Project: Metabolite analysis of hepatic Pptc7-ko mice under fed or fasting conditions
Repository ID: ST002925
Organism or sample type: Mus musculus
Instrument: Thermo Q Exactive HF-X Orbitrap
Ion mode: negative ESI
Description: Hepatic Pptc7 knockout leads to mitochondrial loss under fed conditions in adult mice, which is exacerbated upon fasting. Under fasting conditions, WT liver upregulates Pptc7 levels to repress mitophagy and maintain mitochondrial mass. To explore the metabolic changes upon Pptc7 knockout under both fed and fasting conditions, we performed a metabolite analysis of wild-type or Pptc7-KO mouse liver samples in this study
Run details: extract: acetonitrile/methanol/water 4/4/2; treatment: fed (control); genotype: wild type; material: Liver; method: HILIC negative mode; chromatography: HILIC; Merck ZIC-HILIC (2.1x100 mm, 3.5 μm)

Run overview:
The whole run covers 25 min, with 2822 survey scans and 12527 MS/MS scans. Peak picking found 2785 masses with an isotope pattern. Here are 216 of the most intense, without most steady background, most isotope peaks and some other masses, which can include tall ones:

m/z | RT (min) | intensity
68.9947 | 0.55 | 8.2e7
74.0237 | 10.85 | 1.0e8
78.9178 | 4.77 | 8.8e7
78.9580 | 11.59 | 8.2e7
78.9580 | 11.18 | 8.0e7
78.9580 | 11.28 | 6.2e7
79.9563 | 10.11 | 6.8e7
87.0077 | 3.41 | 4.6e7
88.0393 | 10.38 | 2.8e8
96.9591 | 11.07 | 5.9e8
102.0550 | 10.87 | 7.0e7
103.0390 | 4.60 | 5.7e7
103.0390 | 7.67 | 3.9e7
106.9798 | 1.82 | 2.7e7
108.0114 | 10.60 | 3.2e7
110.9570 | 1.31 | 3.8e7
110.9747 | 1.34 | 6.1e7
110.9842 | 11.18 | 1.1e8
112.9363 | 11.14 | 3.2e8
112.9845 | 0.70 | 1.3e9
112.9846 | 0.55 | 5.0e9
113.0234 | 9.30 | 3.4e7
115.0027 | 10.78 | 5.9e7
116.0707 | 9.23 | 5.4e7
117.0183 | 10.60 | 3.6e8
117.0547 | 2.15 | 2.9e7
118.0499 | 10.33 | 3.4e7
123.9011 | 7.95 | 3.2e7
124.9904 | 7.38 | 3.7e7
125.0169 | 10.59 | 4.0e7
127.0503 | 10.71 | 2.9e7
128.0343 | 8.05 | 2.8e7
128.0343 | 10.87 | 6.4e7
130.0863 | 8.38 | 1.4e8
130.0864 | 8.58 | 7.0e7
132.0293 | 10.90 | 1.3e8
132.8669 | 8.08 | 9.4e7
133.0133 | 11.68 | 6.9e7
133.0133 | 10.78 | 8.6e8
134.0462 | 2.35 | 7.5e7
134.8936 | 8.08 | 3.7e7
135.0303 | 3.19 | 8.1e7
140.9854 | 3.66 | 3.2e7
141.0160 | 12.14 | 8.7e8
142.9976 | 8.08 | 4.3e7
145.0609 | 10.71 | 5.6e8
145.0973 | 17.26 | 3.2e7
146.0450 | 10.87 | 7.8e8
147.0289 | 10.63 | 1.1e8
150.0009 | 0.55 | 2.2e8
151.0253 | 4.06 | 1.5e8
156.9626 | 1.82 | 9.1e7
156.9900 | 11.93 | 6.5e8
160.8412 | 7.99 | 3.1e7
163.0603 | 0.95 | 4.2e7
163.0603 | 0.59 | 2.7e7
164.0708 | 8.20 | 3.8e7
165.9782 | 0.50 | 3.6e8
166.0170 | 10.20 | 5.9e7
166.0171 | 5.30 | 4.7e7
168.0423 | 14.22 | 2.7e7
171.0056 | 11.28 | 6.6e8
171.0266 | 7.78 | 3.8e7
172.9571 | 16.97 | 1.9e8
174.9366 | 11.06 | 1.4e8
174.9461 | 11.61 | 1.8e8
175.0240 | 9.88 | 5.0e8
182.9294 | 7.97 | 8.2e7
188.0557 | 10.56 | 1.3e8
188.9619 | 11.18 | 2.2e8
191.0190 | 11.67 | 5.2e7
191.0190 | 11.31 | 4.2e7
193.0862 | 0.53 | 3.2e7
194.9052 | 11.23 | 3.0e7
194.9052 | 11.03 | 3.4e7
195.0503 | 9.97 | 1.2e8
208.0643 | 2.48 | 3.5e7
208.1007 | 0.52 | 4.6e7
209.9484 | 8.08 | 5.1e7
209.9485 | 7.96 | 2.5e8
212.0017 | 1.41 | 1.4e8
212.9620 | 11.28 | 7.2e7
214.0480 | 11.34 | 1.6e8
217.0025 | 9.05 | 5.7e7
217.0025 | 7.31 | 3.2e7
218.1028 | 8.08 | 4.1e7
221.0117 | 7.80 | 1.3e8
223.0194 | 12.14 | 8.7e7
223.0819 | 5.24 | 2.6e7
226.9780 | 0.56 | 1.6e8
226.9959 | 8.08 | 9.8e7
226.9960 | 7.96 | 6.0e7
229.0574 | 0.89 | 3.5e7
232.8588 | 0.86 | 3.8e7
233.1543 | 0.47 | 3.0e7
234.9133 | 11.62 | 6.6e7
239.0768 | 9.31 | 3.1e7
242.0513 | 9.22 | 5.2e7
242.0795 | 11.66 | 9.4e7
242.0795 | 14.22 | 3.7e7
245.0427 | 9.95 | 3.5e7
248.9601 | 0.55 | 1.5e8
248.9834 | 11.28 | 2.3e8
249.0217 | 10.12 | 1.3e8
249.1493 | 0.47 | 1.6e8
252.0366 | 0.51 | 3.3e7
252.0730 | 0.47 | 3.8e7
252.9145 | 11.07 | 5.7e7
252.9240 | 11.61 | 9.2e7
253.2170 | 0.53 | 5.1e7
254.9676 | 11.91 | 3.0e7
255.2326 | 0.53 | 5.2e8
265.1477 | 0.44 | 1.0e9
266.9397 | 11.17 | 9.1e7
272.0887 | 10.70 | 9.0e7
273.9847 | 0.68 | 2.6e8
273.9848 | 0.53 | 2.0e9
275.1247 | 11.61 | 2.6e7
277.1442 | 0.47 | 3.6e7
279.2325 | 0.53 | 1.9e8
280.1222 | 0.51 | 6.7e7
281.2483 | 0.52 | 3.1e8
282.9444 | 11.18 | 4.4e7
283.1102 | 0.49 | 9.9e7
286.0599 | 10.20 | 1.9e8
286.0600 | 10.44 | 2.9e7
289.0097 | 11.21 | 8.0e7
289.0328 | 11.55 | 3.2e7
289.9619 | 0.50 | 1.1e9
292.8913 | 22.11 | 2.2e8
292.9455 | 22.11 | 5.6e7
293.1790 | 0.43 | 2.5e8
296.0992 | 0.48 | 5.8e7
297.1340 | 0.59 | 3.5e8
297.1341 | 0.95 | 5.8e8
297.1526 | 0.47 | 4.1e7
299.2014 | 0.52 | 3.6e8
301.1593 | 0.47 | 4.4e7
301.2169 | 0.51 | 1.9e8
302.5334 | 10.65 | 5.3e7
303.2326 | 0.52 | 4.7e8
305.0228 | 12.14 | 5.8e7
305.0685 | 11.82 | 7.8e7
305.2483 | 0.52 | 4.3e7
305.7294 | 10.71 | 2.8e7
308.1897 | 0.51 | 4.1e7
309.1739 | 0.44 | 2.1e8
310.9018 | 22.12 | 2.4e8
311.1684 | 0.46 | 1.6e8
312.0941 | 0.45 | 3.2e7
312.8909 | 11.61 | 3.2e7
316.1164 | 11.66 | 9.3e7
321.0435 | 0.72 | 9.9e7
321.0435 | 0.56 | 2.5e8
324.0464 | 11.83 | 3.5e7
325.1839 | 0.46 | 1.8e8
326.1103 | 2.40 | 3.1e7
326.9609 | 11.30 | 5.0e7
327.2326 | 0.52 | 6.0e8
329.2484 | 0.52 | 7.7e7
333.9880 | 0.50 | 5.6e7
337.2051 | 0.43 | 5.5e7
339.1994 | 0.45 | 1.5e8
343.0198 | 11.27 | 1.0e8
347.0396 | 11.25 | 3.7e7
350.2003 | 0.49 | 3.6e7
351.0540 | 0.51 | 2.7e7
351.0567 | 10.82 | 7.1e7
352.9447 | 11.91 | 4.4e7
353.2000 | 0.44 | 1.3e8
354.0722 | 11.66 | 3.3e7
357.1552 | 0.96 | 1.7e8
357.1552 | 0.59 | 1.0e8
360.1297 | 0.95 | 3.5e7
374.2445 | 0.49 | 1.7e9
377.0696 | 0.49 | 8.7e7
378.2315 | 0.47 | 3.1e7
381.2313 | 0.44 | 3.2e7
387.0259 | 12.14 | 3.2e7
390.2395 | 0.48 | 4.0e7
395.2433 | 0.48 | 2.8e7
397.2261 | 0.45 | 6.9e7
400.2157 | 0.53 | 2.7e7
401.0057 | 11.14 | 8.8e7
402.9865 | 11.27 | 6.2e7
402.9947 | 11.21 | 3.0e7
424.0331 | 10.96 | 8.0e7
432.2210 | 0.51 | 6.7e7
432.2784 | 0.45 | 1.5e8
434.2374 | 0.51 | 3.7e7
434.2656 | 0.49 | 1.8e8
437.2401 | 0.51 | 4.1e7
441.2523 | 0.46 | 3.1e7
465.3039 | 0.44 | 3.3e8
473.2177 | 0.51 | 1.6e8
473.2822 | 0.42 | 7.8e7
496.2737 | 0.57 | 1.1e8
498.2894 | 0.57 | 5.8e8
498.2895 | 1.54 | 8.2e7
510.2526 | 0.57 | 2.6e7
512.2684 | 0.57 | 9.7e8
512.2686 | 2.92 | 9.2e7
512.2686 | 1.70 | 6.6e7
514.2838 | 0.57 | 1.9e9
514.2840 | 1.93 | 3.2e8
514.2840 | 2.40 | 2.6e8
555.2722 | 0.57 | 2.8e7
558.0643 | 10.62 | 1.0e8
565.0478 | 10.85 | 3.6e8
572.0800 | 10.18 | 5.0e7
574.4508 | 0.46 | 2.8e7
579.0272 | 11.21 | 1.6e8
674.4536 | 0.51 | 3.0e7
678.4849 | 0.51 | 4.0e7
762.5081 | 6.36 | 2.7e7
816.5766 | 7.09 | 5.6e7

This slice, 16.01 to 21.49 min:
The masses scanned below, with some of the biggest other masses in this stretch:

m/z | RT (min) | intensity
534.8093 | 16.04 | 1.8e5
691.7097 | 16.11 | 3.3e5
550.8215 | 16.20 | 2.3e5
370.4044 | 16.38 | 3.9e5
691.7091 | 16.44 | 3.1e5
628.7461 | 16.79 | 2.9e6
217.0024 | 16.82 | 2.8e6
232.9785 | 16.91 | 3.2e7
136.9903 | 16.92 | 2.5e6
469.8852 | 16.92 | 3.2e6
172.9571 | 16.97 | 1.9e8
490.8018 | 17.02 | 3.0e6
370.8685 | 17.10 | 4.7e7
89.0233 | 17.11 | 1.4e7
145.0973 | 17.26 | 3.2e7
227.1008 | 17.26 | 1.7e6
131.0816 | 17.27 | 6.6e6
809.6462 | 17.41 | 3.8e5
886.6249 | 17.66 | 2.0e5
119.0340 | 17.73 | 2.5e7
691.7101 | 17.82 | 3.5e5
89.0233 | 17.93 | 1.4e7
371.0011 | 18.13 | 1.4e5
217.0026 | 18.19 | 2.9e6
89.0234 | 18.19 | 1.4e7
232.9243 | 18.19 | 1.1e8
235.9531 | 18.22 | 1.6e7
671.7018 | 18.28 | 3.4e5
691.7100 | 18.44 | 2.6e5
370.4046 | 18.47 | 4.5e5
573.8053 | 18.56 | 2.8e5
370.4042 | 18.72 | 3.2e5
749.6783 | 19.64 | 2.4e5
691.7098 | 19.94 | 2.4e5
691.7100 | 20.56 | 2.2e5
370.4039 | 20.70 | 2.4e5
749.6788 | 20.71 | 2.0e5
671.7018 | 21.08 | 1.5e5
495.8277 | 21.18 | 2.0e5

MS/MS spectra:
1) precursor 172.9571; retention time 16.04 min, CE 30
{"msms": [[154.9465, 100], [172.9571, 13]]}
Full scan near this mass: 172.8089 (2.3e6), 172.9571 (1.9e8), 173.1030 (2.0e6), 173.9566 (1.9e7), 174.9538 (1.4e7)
Mass differences fit H2O to 154.9465. Tentative formulas, best first: C5H2ClN2OS-, score 0.22.

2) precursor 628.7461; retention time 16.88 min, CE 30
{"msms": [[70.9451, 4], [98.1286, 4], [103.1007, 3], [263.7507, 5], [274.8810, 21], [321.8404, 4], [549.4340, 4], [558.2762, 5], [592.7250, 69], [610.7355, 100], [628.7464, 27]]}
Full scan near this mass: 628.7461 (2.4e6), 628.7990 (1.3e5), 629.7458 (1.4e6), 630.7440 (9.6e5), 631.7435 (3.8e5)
Reads as inorganic or metal-containing ion.

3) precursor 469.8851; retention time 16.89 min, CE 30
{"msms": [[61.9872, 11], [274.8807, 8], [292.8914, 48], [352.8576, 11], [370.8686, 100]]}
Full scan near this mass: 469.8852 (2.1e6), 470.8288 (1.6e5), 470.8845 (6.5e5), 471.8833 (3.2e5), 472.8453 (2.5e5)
Reads as inorganic or metal-containing ion.

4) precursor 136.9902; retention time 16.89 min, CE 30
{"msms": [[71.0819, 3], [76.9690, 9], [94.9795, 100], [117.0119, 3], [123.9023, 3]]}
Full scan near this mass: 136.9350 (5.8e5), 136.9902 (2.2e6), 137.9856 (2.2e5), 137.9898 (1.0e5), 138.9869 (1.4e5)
Reads as inorganic or metal-containing ion. This scan alone may not settle the call.

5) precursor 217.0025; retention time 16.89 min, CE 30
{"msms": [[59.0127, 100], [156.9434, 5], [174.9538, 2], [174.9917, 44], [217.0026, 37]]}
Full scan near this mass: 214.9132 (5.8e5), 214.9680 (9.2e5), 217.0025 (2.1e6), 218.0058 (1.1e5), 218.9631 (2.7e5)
Mass differences fit C2H2O to 174.9917. Tentative formulas, best first: C4H11O6P2-, score 0.58; C5H5N4O4S-, score 0.11. If right, neutral C4H12O6P2, [M-H]-. If C4H11O6P2-: peaks explained: 174.9917 C2H9O5P2-, 59.0127 C2H3O2-.

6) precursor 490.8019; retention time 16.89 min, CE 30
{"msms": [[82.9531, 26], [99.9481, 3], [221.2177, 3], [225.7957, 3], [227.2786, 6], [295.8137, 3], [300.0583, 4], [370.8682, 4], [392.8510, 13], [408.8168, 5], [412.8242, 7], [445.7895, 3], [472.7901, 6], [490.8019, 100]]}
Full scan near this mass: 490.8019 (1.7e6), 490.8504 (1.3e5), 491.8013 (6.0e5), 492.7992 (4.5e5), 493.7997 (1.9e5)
Reads as inorganic or metal-containing ion.

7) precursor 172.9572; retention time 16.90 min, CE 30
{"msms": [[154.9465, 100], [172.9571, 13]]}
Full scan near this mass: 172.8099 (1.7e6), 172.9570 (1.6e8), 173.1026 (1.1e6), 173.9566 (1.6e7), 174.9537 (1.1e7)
Mass differences fit H2O to 154.9465. Tentative formulas, best first: C5H2ClN2OS-, score 0.21.

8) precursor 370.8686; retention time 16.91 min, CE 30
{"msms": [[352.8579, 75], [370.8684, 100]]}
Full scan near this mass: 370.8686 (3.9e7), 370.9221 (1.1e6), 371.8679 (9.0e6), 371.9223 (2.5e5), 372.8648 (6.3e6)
Reads as inorganic or metal-containing ion.

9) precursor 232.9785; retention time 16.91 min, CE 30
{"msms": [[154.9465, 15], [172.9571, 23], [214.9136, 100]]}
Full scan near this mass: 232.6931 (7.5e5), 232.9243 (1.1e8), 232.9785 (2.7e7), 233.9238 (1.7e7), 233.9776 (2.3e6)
Reads as inorganic or metal-containing ion. The spectrum may be mixed.

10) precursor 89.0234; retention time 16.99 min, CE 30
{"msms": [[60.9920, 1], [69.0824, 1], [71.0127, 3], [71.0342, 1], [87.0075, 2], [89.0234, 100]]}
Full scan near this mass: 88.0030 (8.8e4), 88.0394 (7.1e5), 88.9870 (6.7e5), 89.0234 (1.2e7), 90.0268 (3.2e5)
Best formula C3H6O3 as [M-H]-; not identified further.
Fragment ions:
- m/z 89.0234 precursor
- m/z 71.0127 C3H3O2-
- m/z 60.9920 CHO3-

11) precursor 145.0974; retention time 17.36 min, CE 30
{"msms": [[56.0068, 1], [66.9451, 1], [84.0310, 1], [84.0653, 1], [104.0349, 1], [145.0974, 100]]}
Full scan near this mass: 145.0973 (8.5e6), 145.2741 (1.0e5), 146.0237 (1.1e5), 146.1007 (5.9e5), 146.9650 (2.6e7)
Best ion formula, uncertain: C6H13N2O2-.

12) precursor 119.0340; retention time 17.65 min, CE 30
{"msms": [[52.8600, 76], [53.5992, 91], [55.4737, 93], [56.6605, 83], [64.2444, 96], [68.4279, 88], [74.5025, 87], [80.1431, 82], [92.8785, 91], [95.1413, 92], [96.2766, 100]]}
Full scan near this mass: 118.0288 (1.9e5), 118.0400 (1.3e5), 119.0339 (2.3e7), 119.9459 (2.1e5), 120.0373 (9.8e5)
Best ion formula, uncertain: C4H7O4-. Another ion of the same compound would help confirm this. Much of the strong signal is not assigned to this ion.

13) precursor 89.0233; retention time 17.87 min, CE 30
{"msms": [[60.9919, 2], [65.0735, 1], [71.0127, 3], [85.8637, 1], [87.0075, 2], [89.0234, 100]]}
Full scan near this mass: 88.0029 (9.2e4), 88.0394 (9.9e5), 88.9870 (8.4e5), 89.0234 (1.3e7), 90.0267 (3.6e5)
Level 4: C3H6O3 | [M-H]-.
Fragment ions:
- m/z 89.0234 precursor
- m/z 71.0127 C3H3O2-
- m/z 60.9919 CHO3-

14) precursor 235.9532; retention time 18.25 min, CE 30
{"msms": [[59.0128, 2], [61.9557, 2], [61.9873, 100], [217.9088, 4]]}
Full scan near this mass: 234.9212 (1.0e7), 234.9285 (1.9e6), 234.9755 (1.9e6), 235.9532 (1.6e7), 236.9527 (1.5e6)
Tentative formulas, best first: C7H4Cl2NO4-, score 0.15.

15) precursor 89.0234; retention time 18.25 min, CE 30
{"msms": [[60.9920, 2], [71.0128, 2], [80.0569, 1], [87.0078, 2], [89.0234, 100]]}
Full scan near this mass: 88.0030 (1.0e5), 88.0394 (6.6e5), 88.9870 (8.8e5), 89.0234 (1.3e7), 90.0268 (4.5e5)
Likely formula C3H6O3 ([M-H]-, ion C3H5O3-).

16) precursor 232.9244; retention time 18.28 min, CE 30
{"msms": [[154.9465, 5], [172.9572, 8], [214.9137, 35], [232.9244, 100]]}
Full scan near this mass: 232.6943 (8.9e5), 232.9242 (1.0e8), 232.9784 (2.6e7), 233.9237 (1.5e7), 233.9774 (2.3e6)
Reads as inorganic or metal-containing ion.

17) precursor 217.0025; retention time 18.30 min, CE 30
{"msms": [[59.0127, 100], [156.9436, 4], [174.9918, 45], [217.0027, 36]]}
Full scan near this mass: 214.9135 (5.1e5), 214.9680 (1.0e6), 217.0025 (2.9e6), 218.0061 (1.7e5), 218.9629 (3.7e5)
Mass differences fit C2H2O to 174.9918. Tentative formulas, best first: C4H11O6P2-, score 0.53. If right, neutral C4H12O6P2, [M-H]-. If C4H11O6P2-: fragments: 174.9918 C2H9O5P2-, 156.9436 CH3O5P2-, 59.0127 C2H3O2-.

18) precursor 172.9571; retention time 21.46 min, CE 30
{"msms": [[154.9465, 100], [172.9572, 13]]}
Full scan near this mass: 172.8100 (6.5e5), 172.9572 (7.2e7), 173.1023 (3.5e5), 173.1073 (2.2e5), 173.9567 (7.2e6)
Mass differences fit H2O to 154.9465. Tentative formulas, best first: C5H2ClN2OS-, score 0.20.

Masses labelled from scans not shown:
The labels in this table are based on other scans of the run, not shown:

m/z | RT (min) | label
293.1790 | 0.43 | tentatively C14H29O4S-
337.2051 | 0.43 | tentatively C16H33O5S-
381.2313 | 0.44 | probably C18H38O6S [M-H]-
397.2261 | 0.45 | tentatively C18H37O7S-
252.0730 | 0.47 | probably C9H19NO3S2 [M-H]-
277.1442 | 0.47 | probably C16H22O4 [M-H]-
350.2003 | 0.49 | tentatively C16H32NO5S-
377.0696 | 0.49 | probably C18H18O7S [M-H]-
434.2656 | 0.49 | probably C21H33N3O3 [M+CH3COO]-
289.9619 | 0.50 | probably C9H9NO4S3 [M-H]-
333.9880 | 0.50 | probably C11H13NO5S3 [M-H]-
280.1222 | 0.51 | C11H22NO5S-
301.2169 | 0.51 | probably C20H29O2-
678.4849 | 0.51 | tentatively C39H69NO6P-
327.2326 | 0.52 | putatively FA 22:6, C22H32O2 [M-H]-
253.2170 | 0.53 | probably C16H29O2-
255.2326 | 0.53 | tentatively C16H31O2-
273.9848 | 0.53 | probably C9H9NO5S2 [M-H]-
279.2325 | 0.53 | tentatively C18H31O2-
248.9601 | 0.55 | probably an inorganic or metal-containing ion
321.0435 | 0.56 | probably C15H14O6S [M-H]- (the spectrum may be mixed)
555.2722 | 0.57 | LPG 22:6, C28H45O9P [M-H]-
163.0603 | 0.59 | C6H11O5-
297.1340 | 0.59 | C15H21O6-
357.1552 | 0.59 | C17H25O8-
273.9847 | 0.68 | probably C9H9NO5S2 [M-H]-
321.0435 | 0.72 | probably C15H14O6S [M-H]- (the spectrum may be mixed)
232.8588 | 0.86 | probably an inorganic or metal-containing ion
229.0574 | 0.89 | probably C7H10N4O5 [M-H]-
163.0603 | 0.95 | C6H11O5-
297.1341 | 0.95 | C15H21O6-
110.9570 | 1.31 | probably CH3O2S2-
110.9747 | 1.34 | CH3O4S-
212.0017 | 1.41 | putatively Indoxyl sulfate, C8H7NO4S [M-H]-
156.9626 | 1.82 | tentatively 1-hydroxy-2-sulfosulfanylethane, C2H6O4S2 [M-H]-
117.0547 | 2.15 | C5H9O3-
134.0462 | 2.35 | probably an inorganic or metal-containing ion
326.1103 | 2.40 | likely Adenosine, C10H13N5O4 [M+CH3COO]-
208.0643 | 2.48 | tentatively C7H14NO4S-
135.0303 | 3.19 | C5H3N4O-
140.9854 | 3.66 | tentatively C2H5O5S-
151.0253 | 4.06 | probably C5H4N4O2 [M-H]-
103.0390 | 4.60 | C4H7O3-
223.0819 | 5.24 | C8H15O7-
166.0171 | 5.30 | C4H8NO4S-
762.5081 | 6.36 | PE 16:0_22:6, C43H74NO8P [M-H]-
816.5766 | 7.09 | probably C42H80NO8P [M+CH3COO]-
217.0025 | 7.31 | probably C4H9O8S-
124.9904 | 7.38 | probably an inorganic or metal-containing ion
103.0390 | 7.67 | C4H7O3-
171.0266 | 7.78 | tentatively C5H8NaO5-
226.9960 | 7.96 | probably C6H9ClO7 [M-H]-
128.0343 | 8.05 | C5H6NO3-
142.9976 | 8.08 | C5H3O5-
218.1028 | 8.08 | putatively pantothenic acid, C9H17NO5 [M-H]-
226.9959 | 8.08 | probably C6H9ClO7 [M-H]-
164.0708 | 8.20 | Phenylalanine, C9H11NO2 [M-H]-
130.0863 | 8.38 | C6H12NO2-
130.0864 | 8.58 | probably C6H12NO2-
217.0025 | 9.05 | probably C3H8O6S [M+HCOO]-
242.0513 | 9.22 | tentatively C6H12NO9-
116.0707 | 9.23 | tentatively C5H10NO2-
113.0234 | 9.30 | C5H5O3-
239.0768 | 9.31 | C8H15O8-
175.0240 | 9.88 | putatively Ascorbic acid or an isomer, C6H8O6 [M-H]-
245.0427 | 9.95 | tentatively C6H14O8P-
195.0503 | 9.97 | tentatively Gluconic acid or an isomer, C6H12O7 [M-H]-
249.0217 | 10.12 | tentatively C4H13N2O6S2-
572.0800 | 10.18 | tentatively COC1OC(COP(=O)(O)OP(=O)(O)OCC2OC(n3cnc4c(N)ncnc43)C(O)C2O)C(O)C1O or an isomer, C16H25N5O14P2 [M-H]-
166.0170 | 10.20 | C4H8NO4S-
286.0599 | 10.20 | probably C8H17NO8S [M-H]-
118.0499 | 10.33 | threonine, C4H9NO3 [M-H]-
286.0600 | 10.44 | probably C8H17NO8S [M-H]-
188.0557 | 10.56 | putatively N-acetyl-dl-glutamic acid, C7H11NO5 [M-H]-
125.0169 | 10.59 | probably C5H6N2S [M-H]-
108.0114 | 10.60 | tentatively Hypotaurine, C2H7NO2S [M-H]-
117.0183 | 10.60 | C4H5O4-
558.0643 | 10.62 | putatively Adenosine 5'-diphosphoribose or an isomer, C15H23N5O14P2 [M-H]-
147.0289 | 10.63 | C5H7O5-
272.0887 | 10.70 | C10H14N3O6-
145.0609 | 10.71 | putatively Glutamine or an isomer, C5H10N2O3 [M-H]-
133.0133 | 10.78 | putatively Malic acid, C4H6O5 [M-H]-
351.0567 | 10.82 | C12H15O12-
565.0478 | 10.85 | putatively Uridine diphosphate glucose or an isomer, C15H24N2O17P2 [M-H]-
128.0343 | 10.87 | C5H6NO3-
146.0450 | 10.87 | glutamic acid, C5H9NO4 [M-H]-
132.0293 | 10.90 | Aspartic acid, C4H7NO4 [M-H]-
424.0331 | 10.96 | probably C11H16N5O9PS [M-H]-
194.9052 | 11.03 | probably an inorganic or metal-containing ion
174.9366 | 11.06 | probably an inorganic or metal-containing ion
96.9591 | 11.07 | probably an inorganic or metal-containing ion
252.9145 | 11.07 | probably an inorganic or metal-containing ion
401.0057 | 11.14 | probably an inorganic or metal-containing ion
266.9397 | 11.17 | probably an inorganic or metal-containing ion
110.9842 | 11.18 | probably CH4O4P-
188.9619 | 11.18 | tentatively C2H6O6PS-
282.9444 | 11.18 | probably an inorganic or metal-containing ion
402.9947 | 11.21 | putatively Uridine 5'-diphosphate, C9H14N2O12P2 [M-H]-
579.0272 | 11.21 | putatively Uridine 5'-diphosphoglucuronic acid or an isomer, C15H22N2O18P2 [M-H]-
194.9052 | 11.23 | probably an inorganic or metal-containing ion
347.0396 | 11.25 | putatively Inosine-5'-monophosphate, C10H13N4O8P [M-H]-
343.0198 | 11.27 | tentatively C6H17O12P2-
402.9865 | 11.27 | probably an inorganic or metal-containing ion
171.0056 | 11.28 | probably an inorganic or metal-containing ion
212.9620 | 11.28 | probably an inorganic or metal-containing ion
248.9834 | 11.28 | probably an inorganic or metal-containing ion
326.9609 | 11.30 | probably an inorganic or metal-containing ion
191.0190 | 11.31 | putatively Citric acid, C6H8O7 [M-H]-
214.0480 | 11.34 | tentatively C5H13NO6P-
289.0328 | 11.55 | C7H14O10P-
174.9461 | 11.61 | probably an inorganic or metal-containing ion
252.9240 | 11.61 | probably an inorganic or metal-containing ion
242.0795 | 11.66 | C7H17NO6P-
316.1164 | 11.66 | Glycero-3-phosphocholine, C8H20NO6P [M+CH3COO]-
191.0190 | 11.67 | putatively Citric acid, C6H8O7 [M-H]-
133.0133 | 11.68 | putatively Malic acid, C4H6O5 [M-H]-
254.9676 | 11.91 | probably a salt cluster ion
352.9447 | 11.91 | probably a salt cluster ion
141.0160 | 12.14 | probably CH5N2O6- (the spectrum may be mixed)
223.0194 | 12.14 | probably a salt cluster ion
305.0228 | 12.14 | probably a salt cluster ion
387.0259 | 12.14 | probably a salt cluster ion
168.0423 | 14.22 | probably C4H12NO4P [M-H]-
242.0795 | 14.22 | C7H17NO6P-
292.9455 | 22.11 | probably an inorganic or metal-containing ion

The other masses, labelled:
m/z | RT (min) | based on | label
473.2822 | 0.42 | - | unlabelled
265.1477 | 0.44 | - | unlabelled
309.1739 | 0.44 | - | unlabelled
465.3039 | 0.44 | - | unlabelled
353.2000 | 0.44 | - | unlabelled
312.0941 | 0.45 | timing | probably [M+CH3COO]- of the molecule that gives 252.0730 (C9H19NO3S2)
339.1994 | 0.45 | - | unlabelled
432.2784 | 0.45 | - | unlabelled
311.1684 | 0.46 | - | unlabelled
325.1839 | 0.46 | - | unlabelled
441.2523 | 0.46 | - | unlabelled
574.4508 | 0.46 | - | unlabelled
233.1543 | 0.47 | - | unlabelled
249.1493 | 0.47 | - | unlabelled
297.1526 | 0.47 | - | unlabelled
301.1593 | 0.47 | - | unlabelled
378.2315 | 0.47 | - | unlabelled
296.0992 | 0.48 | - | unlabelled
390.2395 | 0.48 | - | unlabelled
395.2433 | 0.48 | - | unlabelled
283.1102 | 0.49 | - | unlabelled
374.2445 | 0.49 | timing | probably [M-H]- of the molecule that gives 434.2656 (C21H33N3O3)
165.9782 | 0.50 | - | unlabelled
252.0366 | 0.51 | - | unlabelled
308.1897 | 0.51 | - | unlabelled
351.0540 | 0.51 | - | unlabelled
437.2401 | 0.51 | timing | probably [M+NO3]- of the molecule that gives 434.2656 (C21H33N3O3)
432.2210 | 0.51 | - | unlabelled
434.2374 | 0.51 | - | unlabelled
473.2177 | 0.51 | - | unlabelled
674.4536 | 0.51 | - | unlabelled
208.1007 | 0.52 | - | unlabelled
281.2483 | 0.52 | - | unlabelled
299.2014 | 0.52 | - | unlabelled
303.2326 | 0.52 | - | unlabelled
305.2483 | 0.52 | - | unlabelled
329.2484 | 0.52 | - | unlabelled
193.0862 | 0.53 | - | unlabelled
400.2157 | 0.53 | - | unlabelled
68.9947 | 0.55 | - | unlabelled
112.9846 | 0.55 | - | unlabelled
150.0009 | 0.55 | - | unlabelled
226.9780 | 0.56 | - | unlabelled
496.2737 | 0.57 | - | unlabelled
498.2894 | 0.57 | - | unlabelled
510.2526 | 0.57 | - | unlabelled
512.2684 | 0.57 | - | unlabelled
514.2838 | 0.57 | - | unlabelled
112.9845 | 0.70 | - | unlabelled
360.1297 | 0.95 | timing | probably [M+NO3]- of the molecule that gives 297.1341 (C15H22O6)
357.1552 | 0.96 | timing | probably [M+CH3COO]- of the molecule that gives 297.1341 (C15H22O6)
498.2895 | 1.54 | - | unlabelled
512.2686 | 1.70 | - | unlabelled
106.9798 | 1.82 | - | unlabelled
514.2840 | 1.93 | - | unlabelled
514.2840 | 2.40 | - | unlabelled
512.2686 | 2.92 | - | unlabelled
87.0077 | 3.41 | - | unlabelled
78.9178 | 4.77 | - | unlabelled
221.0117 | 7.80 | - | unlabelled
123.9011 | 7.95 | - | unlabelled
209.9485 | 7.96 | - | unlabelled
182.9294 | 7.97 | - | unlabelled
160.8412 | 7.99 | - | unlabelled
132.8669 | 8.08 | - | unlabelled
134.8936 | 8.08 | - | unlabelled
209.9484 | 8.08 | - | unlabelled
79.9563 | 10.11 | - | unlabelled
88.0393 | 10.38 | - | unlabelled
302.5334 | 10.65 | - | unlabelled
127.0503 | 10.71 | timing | probably [M-H-H2O]- of the molecule that gives 145.0609 (putatively Glutamine or an isomer)
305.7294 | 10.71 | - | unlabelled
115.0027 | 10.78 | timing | probably [M-H-H2O]- of the molecule that gives 133.0133 (putatively Malic acid)
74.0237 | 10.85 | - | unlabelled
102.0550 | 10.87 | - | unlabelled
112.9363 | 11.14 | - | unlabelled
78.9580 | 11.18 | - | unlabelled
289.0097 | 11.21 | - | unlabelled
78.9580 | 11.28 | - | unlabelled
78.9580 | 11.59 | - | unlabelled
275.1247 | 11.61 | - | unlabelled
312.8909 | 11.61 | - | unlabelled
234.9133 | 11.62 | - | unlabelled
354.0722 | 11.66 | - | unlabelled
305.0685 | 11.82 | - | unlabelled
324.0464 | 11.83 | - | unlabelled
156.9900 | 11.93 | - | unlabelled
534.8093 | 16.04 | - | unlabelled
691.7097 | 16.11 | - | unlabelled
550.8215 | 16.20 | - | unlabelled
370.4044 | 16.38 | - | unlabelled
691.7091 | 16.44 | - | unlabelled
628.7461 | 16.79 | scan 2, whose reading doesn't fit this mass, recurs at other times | unlabelled (perhaps background, or a peak's tail)
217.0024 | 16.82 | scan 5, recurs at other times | unlabelled (perhaps background, or a peak's tail)
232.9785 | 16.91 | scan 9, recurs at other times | probably an inorganic or metal-containing ion (perhaps background, or a peak's tail)
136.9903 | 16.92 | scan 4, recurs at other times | probably an inorganic or metal-containing ion (perhaps background, or a peak's tail)
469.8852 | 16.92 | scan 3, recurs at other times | probably an inorganic or metal-containing ion (perhaps background, or a peak's tail)
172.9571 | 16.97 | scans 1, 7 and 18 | unlabelled
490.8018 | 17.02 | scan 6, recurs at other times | probably an inorganic or metal-containing ion (perhaps background, or a peak's tail)
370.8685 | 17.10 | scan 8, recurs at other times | probably an inorganic or metal-containing ion (perhaps background, or a peak's tail)
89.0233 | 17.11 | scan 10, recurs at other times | probably C3H6O3 [M-H]- (perhaps background, or a peak's tail)
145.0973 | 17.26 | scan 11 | tentatively C6H13N2O2-
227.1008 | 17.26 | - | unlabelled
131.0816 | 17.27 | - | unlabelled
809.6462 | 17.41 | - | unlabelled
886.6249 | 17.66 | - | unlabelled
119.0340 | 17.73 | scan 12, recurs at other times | tentatively C4H7O4- (the spectrum may be mixed) (perhaps background, or a peak's tail)
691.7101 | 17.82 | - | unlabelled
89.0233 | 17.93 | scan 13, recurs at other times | probably C3H6O3 [M-H]- (perhaps background, or a peak's tail)
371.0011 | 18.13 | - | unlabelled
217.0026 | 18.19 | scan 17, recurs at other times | unlabelled (perhaps background, or a peak's tail)
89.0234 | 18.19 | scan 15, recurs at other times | probably C3H6O3 [M-H]- (perhaps background, or a peak's tail)
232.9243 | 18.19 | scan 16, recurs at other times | probably an inorganic or metal-containing ion (perhaps background, or a peak's tail)
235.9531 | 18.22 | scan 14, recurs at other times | unlabelled (perhaps background, or a peak's tail)
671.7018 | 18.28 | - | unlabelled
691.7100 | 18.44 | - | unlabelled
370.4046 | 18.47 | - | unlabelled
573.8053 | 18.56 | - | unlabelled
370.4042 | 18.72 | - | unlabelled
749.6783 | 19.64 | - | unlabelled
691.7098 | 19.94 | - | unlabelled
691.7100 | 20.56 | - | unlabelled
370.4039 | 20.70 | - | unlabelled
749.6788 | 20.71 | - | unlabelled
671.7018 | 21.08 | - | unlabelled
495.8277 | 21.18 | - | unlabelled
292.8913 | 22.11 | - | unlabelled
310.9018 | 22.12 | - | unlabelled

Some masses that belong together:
- At 0.47 min, 2 masses probably come from one molecule, C9H19NO3S2: 252.0730 [M-H]- and 312.0941 [M+CH3COO]-.
- At 0.49 min, 3 masses probably come from one molecule, C21H33N3O3: 434.2656 [M+CH3COO]-, 374.2445 [M-H]- and 437.2401 [M+NO3]-.
- At 0.95 min, 3 masses probably come from one molecule, C15H22O6: 297.1341 [M-H]-, 357.1552 [M+CH3COO]- and 360.1297 [M+NO3]-.
- At 10.71 min, 2 masses probably come from one molecule, putatively Glutamine or an isomer (C5H10N2O3): 145.0609 [M-H]- and 127.0503 [M-H-H2O]-.
- At 10.78 min, 2 masses probably come from one molecule, putatively Malic acid (C4H6O5): 133.0133 [M-H]- and 115.0027 [M-H-H2O]-.